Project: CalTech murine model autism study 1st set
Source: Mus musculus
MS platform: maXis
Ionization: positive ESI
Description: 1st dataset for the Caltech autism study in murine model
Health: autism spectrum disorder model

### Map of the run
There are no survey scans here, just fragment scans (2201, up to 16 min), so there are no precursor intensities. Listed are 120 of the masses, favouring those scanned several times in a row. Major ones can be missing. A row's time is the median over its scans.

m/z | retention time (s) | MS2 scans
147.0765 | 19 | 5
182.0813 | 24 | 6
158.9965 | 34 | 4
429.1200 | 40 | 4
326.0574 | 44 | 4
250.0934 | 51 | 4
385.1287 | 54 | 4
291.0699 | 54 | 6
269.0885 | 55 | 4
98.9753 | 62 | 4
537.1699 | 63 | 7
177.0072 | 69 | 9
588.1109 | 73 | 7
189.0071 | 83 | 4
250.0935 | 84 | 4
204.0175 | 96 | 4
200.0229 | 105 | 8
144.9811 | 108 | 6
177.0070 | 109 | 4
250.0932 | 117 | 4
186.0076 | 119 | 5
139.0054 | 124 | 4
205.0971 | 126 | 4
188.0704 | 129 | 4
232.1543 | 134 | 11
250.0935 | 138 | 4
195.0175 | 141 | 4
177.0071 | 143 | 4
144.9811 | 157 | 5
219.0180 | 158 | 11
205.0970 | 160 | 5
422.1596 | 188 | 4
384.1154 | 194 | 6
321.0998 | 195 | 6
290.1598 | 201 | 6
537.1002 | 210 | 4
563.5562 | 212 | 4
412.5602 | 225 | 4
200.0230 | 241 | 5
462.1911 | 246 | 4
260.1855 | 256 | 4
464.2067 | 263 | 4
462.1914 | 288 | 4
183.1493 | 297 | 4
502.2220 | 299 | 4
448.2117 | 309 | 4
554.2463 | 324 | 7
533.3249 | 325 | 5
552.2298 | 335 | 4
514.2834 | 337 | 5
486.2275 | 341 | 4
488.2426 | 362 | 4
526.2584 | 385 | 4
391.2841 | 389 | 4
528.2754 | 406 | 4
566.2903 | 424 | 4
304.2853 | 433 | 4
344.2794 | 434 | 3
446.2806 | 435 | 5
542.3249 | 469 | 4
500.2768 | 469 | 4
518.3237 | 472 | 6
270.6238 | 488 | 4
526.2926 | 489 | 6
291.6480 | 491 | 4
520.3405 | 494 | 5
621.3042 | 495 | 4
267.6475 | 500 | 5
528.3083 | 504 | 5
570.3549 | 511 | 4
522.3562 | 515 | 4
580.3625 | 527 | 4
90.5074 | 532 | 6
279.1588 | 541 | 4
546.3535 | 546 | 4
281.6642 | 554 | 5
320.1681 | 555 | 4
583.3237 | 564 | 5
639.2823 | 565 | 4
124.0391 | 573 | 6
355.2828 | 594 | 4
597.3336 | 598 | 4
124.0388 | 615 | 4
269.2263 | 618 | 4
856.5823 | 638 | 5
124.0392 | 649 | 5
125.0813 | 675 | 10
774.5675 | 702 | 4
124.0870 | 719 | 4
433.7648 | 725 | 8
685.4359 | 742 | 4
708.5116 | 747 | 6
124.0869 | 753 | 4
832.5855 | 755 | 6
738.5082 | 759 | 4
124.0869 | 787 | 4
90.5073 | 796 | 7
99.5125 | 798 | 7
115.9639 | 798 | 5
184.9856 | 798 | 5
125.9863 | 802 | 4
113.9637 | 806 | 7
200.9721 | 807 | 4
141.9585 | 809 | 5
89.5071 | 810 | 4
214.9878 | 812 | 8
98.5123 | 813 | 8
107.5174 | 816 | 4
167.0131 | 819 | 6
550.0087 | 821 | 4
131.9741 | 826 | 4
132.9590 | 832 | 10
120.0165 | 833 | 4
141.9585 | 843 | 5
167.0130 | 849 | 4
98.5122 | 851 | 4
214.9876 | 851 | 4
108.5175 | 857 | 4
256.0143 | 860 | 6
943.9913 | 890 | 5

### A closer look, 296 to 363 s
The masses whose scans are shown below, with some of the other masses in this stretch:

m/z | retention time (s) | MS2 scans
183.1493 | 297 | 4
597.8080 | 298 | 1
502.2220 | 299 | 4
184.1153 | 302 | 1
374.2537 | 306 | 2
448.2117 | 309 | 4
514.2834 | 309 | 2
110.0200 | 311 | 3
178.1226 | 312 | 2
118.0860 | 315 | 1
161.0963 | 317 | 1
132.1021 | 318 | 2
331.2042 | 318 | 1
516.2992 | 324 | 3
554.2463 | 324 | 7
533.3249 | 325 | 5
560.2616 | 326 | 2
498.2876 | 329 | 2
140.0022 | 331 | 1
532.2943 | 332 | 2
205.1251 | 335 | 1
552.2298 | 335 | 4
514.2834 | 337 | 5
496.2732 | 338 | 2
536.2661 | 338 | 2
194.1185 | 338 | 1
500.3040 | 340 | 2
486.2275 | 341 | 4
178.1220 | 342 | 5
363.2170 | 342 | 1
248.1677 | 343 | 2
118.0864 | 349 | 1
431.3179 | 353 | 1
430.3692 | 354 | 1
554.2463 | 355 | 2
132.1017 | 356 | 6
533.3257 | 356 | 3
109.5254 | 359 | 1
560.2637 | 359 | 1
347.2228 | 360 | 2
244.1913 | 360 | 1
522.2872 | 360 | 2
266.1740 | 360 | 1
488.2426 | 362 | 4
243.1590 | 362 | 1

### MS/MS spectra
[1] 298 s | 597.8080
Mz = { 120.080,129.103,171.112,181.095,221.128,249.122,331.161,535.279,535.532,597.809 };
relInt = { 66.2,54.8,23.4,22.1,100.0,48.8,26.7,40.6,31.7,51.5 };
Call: Unassigned.

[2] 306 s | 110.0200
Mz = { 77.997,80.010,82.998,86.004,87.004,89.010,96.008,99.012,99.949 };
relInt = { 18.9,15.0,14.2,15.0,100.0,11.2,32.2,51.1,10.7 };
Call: Mass differences fit CH2O to 80.010.

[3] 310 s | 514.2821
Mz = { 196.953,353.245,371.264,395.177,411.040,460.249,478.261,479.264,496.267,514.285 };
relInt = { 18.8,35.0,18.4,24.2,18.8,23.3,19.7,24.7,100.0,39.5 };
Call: Ion formula probably C26H44NO7S+.

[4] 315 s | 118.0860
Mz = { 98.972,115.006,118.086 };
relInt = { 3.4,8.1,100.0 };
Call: Composition C5H12NO2+; not identified further. This scan alone may not settle the call.

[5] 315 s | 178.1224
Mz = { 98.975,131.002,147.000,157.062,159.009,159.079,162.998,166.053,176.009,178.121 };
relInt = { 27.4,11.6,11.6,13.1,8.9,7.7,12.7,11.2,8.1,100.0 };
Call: Ion formula probably C11H16NO+.

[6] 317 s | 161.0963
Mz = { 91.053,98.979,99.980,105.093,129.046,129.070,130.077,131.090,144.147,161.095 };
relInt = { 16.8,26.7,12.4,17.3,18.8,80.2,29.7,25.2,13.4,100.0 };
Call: Ion C11H13O+, likely [M+H]+ of C11H12O; structure open.

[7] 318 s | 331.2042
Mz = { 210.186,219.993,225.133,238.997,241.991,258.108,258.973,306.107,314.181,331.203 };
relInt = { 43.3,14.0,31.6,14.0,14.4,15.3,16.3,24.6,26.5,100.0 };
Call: Composition C16H31N2O3S+; not identified further. This scan alone may not settle the call.

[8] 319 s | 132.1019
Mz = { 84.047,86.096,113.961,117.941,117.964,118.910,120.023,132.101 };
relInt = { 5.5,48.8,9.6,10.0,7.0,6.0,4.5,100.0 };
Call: [M+H]+ of C6H13NO2; a weak lead is Leucine, CC(C)CC(N)C(=O)O or something close to it. (p = 0.55). Class: Carboxylic acids and derivatives. This scan alone may not settle the call.
Assigned peaks:
- 86.096 C5H12N+ (loss of CH2O2)
- 132.101 C6H14NO2+ (precursor)

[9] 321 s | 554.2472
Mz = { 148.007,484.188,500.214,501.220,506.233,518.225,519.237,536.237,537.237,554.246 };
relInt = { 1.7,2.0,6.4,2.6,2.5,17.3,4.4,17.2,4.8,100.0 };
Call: C27H33FN7O5+ fits the precursor's mass; [M+H]+ of C27H32FN7O5. Structure not assigned.
Assigned peaks:
- 484.188 C26H23FN7O2+
- 506.233 C26H29FN7O3+ (loss of CH4O2)
- 518.225 C27H30N6O5+•
- 536.237 C27H31FN7O4+ (loss of H2O)
- 554.246 C27H33FN7O5+ (precursor)

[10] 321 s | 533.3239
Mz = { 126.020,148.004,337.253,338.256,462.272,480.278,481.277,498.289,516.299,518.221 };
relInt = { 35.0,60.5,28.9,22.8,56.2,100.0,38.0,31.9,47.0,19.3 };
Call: [M+NH4]+ of C26H45NO7S; a weak lead is taurohyocholic acid, CC(CCC(=O)NCCS(=O)(=O)O)C1CCC2C3C(O)C(O)C4CC(O)CCC4(C)C3CCC12C or something close to it. (p = 0.55). Class: Steroids and steroid derivatives.
Assigned peaks:
- 338.256 C19H34N2O3+•
- 480.278 C26H42NO5S+ (loss of 2 H2O + NH3)
- 498.289 C26H44NO6S+ (loss of H2O + NH3)
- 516.299 C26H46NO7S+ (loss of NH3)
Candidates for C26H45NO7S [M+NH4]+, with the chance of each:
- taurohyocholic acid, CC(CCC(=O)NCCS(=O)(=O)O)C1CCC2C3C(O)C(O)C4CC(O)CCC4(C)C3CCC12C: 0.14
- something else: 0.86

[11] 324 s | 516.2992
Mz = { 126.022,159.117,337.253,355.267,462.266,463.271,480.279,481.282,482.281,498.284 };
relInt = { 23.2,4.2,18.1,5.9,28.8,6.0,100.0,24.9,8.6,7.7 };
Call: Elutes with scan 10, and the two masses fit one molecule, C26H45NO7S, as [M+NH4]+ there and [M+H]+ here. C26H45NO7S, seen as [M+H]+. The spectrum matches taurohyocholic acid, CC(CCC(=O)NCCS(=O)(=O)O)C1CCC2C3C(O)C(O)C4CC(O)CCC4(C)C3CCC12C (MSI level 2). A positional isomer or stereoisomer could give the same spectrum. Class: Steroids and steroid derivatives.
Assigned peaks:
- 126.022 C2H8NO3S+
- 355.267 C21H39O2S+
- 462.266 C26H40NO4S+ (loss of 3 H2O)
- 480.279 C26H42NO5S+ (loss of 2 H2O)
- 498.284 C26H44NO6S+ (loss of H2O)

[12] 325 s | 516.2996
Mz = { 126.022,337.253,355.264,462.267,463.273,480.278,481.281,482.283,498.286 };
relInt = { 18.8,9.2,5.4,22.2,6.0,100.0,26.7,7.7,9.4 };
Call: Comes out with scan 10, and the two masses fit one molecule, C26H45NO7S, as [M+NH4]+ there and [M+H]+ here. Putatively taurohyocholic acid (C26H45NO7S, [M+H]+): CC(CCC(=O)NCCS(=O)(=O)O)C1CCC2C3C(O)C(O)C4CC(O)CCC4(C)C3CCC12C Stereochemistry is not determined. Class: Lipids and lipid-like molecules > Steroids and steroid derivatives.
Assigned peaks:
- 126.022 C2H8NO3S+
- 462.267 C26H40NO4S+ (loss of 3 H2O)
- 480.278 C26H42NO5S+ (loss of 2 H2O)
- 498.286 C26H44NO6S+ (loss of H2O)

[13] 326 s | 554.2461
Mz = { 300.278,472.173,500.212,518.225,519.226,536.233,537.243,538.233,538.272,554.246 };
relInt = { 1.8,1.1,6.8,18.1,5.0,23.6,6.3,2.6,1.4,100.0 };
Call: Mass differences fit H2O to 536.233, 2 H2O to 518.225, 3 H2O to 500.212.

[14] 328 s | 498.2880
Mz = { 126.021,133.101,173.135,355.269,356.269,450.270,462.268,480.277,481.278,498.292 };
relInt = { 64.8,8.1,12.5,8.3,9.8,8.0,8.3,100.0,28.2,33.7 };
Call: Elutes with scan 10, and together they fit one molecule, C26H45NO7S, as [M+NH4]+ there and [M+H-H2O]+ here. The ion is then C26H44NO6S+.
Assigned peaks:
- 126.021 C2H8NO3S+
- 133.101 C10H13+
- 173.135 C10H21S+
- 462.268 C26H40NO4S+ (loss of 2 H2O)
- 480.277 C26H42NO5S+ (loss of H2O)
- 498.292 C26H44NO6S+ (precursor)

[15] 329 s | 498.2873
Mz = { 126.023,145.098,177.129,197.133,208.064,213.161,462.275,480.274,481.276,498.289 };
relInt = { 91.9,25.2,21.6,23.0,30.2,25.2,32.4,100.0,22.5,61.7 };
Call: Comes out with scan 10, and together they fit one molecule, C26H45NO7S, as [M+NH4]+ there and [M+H-H2O]+ here. So this ion is probably C26H44NO6S+.

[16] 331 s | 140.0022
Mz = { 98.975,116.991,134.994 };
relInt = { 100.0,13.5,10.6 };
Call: Reads as inorganic or metal-containing ion. (p = 0.80)

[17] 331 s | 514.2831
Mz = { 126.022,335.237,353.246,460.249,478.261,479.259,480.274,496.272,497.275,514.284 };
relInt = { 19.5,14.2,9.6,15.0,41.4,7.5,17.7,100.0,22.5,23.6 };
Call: Ion C26H44NO7S+, likely [M+H]+ of C26H43NO7S; structure open. (p = 0.85). Class: Steroids and steroid derivatives.
Assigned peaks:
- 126.022 C2H8NO3S+
- 353.246 C24H33O2+
- 460.249 C26H38NO4S+ (loss of 3 H2O)
- 478.261 C26H40NO5S+ (loss of 2 H2O)
- 496.272 C26H42NO6S+ (loss of H2O)
- 514.284 C26H44NO7S+ (precursor)
Candidates for C26H43NO7S [M+H]+, with the chance of each:
- CC(CCC(=O)NCCS(=O)(=O)O)C1CCC2C3C(=O)C(O)C4CC(O)CCC4(C)C3CCC12C (in silico): 0.11
- 7-oxo-taurodeoxycholate, CC(CCC(=O)NCCS(=O)(=O)O)C1CCC2C3C(=O)CC4CC(O)CCC4(C)C3CC(O)C12C: 0.09
- something else: 0.80

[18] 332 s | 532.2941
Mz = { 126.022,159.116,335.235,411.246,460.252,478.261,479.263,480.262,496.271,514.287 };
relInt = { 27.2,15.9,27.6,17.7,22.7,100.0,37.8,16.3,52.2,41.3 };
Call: [M+H]+ of C26H45NO8S; a weak lead is CC(CC(O)C(=O)NCCS(=O)(=O)O)C1CCC2C3C(O)CC4CC(O)CCC4(C)C3CC(O)C12C or something close to it. (p = 0.50). Class: Steroids and steroid derivatives.
Assigned peaks:
- 126.022 C2H8NO3S+
- 159.116 C12H15+
- 335.235 C24H31O+
- 460.252 C26H38NO4S+
- 478.261 C26H40NO5S+ (loss of 3 H2O)
- 480.262 C22H42NO8S+ (loss of C4H4)
- 496.271 C26H42NO6S+ (loss of 2 H2O)
Candidates for C26H45NO8S [M+H]+, with the chance of each:
- CC(CC(O)C(=O)NCCS(=O)(=O)O)C1CCC2C3C(O)CC4CC(O)CCC4(C)C3CC(O)C12C: 0.31
- CC(CC(O)C(=O)NCCS(=O)(=O)O)C1CC(O)C2C3C(O)CC4CC(O)CCC4(C)C3CCC12C: 0.03
- something else: 0.66

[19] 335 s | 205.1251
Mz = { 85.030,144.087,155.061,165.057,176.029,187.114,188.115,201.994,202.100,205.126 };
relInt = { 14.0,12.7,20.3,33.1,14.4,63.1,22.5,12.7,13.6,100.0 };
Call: Ion formula probably C10H21O2S+. This scan alone may not settle the call.

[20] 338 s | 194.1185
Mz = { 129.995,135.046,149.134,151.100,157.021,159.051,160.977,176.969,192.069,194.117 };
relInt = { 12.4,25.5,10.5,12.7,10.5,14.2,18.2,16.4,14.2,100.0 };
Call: Ion formula probably C11H16NO2+. This scan alone may not settle the call.

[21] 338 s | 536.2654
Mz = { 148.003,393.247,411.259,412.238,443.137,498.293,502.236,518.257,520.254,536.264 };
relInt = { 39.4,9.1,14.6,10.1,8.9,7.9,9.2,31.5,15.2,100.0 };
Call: Comes out with scan 17, and together they fit one molecule, C26H43NO7S, as [M+H]+ there and [M+Na]+ here. The ion is then C26H43NNaO7S+.
Assigned peaks:
- 412.238 C24H37NaO2S+•
- 536.264 C26H43NNaO7S+ (precursor)

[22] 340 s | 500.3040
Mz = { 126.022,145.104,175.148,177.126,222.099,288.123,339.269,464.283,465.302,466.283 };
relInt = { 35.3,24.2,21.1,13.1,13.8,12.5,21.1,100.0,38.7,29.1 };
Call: [M+H]+ of C26H45NO6S; a weak lead is Taurochenodeoxycholic acid, CC(CCC(=O)NCCS(=O)(=O)O)C1CCC2C3C(O)CC4CC(O)CCC4(C)C3CCC12C or something close to it. (p = 0.58). Class: Steroids and steroid derivatives.
Assigned peaks:
- 126.022 C2H8NO3S+
- 145.104 C8H17S+
- 175.148 C13H19+
- 177.126 C12H17O+
- 464.283 C26H42NO4S+ (loss of 2 H2O)

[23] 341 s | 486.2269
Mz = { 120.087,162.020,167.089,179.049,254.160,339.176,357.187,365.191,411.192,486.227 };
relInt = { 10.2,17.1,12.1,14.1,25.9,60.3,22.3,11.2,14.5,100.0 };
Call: Mass differences fit C2H5NO2 to 411.192.

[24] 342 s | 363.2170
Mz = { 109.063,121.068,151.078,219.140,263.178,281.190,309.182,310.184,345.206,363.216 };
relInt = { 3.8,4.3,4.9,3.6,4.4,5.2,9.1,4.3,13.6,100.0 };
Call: Ion C21H31O5+, likely [M+H]+ of C21H30O5; structure open.

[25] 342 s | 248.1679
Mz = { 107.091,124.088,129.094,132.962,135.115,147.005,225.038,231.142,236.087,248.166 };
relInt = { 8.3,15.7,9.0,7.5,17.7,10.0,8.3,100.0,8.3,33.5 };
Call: Ion formula probably C12H26NO2S+. This scan alone may not settle the call. (p = 0.79).
Assigned peaks:
- 231.142 C12H23O2S+ (loss of NH3)
- 248.166 C12H26NO2S+ (precursor)

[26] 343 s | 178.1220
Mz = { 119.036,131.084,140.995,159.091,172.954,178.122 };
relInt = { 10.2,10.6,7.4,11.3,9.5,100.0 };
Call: Ion formula probably C11H16NO+.

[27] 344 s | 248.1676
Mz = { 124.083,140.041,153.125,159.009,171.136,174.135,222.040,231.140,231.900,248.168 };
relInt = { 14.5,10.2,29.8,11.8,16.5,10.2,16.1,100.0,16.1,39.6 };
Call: Ion formula probably C12H26NO2S+. This scan alone may not settle the call. (p = 0.79).
Assigned peaks:
- 171.136 C10H19O2+ (loss of C2H7NS)
- 231.140 C12H23O2S+ (loss of NH3)
- 248.168 C12H26NO2S+ (precursor)

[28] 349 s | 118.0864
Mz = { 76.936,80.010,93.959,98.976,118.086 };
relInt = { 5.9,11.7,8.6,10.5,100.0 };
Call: Composition C5H12NO2+; not identified further.

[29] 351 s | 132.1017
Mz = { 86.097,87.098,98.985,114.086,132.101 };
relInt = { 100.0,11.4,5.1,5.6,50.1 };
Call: Ion C6H14NO2+, likely [M+H]+ of C6H13NO2; structure open. (p = 0.94). Class: Carboxylic acids and derivatives.
Assigned peaks:
- 86.097 C5H12N+ (loss of CH2O2)
- 132.101 C6H14NO2+ (precursor)
Candidates for C6H13NO2 [M+H]+, with the chance of each:
- Leucine, CC(C)CC(N)C(=O)O: 0.30
- something else: 0.70

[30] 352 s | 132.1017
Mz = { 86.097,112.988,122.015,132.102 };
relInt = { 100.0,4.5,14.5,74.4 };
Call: Composition C6H14NO2+; not identified further. This scan alone may not settle the call.

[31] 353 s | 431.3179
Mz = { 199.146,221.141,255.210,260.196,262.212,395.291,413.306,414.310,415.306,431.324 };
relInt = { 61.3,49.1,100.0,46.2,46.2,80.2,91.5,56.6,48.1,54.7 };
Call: Ion formula probably C27H43O4+. This scan alone may not settle the call.

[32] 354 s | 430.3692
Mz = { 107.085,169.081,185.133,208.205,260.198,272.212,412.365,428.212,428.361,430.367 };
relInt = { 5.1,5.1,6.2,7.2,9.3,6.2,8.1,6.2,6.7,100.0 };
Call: Not annotated.

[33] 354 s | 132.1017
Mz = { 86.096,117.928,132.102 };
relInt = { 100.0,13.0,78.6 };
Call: Ion C6H14NO2+, likely [M+H]+ of C6H13NO2; structure open. (p = 0.89). Class: Carboxylic acids and derivatives. This scan alone may not settle the call.
Assigned peaks:
- 86.096 C5H12N+ (loss of CH2O2)
- 132.102 C6H14NO2+ (precursor)
Candidates for C6H13NO2 [M+H]+, with the chance of each:
- 2-(propylamino)propanoic acid, CCCNC(C)C(=O)O: 0.08
- Leucine, CC(C)CC(N)C(=O)O: 0.07
- something else: 0.85

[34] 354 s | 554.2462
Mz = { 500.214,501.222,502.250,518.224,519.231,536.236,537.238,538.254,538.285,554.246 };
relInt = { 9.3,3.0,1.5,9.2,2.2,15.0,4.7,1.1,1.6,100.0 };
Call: Mass differences fit H2O to 536.236, 2 H2O to 518.224, 3 H2O to 500.214.

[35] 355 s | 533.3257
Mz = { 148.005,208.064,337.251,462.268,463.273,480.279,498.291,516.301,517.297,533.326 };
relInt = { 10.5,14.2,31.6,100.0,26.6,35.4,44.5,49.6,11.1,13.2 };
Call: [M+NH4]+ of C26H45NO7S; probably Taurocholic acid, CC(CCC(=O)NCCS(=O)(=O)O)C1CCC2C3C(O)CC4CC(O)CCC4(C)C3CC(O)C12C or a near isomer. (p = 0.82). Class: Steroids and steroid derivatives.
Assigned peaks:
- 148.005 C4H6NO3S+
- 208.064 C7H14NO4S+
- 462.268 C26H40NO4S+
- 480.279 C26H42NO5S+ (loss of 2 H2O + NH3)
- 516.301 C26H46NO7S+ (loss of NH3)
- 533.326 C26H49N2O7S+ (precursor)
Candidates for C26H45NO7S [M+NH4]+, with the chance of each:
- Taurocholic acid, CC(CCC(=O)NCCS(=O)(=O)O)C1CCC2C3C(O)CC4CC(O)CCC4(C)C3CC(O)C12C: 0.36
- CC(CCC(=O)NCCS(=O)(=O)O)C1CCC2C3(O)CCC4CC(O)CCC4(C)C3CC(O)C12C: 0.09
- CC(CCC(=O)NCCS(=O)(=O)O)C1CCC2C3C(O)CC4CC(O)CCC4(C)C3(O)CCC12C: 0.05
- CC1CC(O)CC2CC(O)C3C(CC(O)C4(C)C(C(C)CCC(=O)NCCS(=O)(=O)O)CCC34)C12: 0.05
- CC(CCC(=O)NCCS(=O)(=O)O)C1C(O)CC2C3C(O)CC4CC(O)CCC4(C)C3CCC21C: 0.04
- something else: 0.41

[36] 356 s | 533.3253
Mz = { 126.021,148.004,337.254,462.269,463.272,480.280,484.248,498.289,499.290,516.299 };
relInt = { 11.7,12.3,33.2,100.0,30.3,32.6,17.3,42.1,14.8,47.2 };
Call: Composition C26H49N2O7S+; not identified further. (p = 1.00). Class: Steroids and steroid derivatives.
Assigned peaks:
- 126.021 C2H8NO3S+
- 480.280 C26H42NO5S+ (loss of 2 H2O + NH3)
- 498.289 C26H44NO6S+ (loss of H2O + NH3)
- 516.299 C26H46NO7S+ (loss of NH3)

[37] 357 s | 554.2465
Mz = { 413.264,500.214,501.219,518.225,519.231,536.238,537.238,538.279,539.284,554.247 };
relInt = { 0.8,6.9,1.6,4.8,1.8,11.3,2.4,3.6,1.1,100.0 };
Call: Mass differences fit 2 H2O to 518.225, 3 H2O to 500.214.

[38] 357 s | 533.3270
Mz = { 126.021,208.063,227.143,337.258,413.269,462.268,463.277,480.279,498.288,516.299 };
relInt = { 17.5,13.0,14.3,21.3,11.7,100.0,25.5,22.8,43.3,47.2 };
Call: Formula C26H45NO7S, ion [M+NH4]+. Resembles Taurocholic acid (CC(CCC(=O)NCCS(=O)(=O)O)C1CCC2C3C(O)CC4CC(O)CCC4(C)C3CC(O)C12C) but not peak for peak; possibly an isomer. Class: Lipids and lipid-like molecules > Steroids and steroid derivatives.
Assigned peaks:
- 126.021 C2H8NO3S+
- 208.063 C7H14NO4S+
- 227.143 C16H19O+
- 337.258 C17H37O6+
- 462.268 C26H40NO4S+
- 463.277 C26H41NO4S+•
- 480.279 C26H42NO5S+ (loss of 2 H2O + NH3)
- 498.288 C26H44NO6S+ (loss of H2O + NH3)
- 516.299 C26H46NO7S+ (loss of NH3)

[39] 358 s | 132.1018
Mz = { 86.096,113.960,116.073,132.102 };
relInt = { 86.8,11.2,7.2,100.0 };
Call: Ion C6H14NO2+, likely [M+H]+ of C6H13NO2; structure open. (p = 0.95). Class: Carboxylic acids and derivatives.
Assigned peaks:
- 86.096 C5H12N+ (loss of CH2O2)
- 132.102 C6H14NO2+ (precursor)
Candidates for C6H13NO2 [M+H]+, with the chance of each:
- Leucine, CC(C)CC(N)C(=O)O: 0.14
- Isoleucine, CCC(C)C(N)C(=O)O: 0.07
- something else: 0.79

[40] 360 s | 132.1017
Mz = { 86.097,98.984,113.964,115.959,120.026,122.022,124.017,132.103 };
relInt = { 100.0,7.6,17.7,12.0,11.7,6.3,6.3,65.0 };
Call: Ion C6H14NO2+, likely [M+H]+ of C6H13NO2; structure open. (p = 0.92). Class: Carboxylic acids and derivatives. This scan alone may not settle the call.
Assigned peaks:
- 86.097 C5H12N+ (loss of CH2O2)
- 132.103 C6H14NO2+ (precursor)
Candidates for C6H13NO2 [M+H]+, with the chance of each:
- Isoleucine, CCC(C)C(N)C(=O)O: 0.16
- Leucine, CC(C)CC(N)C(=O)O: 0.04
- something else: 0.80

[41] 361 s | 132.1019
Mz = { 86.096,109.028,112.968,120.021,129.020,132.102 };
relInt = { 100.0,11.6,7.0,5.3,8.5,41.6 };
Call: Ion C6H14NO2+, likely [M+H]+ of C6H13NO2; structure open. (p = 0.97). Class: Carboxylic acids and derivatives.
Assigned peaks:
- 86.096 C5H12N+ (loss of CH2O2)
- 132.102 C6H14NO2+ (precursor)

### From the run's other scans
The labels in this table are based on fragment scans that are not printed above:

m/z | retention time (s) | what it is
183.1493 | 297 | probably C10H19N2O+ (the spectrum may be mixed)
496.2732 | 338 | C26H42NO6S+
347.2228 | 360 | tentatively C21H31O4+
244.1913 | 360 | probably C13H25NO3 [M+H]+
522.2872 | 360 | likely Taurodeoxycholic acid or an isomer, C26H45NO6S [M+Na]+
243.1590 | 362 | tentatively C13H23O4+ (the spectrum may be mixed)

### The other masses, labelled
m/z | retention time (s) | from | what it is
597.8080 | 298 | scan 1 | unassigned
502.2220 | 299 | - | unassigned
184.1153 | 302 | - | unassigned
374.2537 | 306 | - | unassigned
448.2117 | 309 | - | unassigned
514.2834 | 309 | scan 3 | tentatively C26H44NO7S+
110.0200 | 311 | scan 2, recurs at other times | unassigned (perhaps background, or a peak's tail)
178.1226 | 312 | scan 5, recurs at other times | tentatively C11H16NO+ (perhaps background, or a peak's tail)
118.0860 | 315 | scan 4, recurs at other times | probably C5H12NO2+ (perhaps background, or a peak's tail)
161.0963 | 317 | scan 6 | probably C11H12O [M+H]+
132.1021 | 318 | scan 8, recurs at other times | tentatively Leucine or an isomer, C6H13NO2 [M+H]+ (perhaps background, or a peak's tail)
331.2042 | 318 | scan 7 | probably C16H31N2O3S+
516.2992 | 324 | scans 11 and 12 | putatively taurohyocholic acid, C26H45NO7S [M+H]+
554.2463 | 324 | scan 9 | probably C27H32FN7O5 [M+H]+
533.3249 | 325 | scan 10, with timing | probably [M+NH4]+ of the molecule that gives 516.2992 (putatively taurohyocholic acid)
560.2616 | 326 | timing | probably [M+2Na-H]+ of the molecule that gives 516.2992 (putatively taurohyocholic acid)
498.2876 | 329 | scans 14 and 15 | C26H44NO6S+
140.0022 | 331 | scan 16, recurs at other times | probably an inorganic or metal-containing ion (perhaps background, or a peak's tail)
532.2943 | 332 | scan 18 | tentatively CC(CC(O)C(=O)NCCS(=O)(=O)O)C1CCC2C3C(O)CC4CC(O)CCC4(C)C3CC(O)C12C or an isomer, C26H45NO8S [M+H]+
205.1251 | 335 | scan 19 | tentatively C10H21O2S+
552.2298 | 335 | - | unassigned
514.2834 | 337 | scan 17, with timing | probably [M+H-H2O]+ of the molecule that gives 532.2943 (C26H45NO8S)
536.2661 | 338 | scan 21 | tentatively C26H43NNaO7S+
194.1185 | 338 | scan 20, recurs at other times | tentatively C11H16NO2+ (perhaps background, or a peak's tail)
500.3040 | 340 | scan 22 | tentatively Taurochenodeoxycholic acid or an isomer, C26H45NO6S [M+H]+
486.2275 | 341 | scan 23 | unassigned
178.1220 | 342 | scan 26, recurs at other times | tentatively C11H16NO+ (perhaps background, or a peak's tail)
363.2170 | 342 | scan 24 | probably C21H30O5 [M+H]+
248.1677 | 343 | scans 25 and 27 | tentatively C12H26NO2S+
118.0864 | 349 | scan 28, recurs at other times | probably C5H12NO2+ (perhaps background, or a peak's tail)
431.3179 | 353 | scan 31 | tentatively C27H43O4+
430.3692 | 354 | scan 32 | unassigned
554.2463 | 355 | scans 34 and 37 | unassigned
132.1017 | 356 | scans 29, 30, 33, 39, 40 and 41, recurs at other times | probably C6H13NO2 [M+H]+ (perhaps background, or a peak's tail)
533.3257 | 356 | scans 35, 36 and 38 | likely Taurocholic acid or an isomer, C26H45NO7S [M+NH4]+
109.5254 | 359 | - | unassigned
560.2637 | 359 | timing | probably [M+2Na-H]+ of the molecule that gives 533.3257 (likely Taurocholic acid or an isomer)
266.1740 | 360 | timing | probably [M+Na]+ of the molecule that gives 244.1913 (C13H25NO3)
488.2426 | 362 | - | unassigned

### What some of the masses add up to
- At 324 s, 3 masses probably come from one molecule, putatively taurohyocholic acid (C26H45NO7S): 516.2992 [M+H]+, 533.3249 [M+NH4]+ and 560.2616 [M+2Na-H]+.
- At 332 s, 2 masses probably come from one molecule, tentatively CC(CC(O)C(=O)NCCS(=O)(=O)O)C1CCC2C3C(O)CC4CC(O)CCC4(C)C3CC(O)C12C or an isomer (C26H45NO8S): 532.2943 [M+H]+ and 514.2834 [M+H-H2O]+.
- At 356 s, 2 masses probably come from one molecule, likely Taurocholic acid or an isomer (C26H45NO7S): 533.3257 [M+NH4]+ and 560.2637 [M+2Na-H]+.
- At 360 s, 2 masses probably come from one molecule, C13H25NO3: 244.1913 [M+H]+ and 266.1740 [M+Na]+.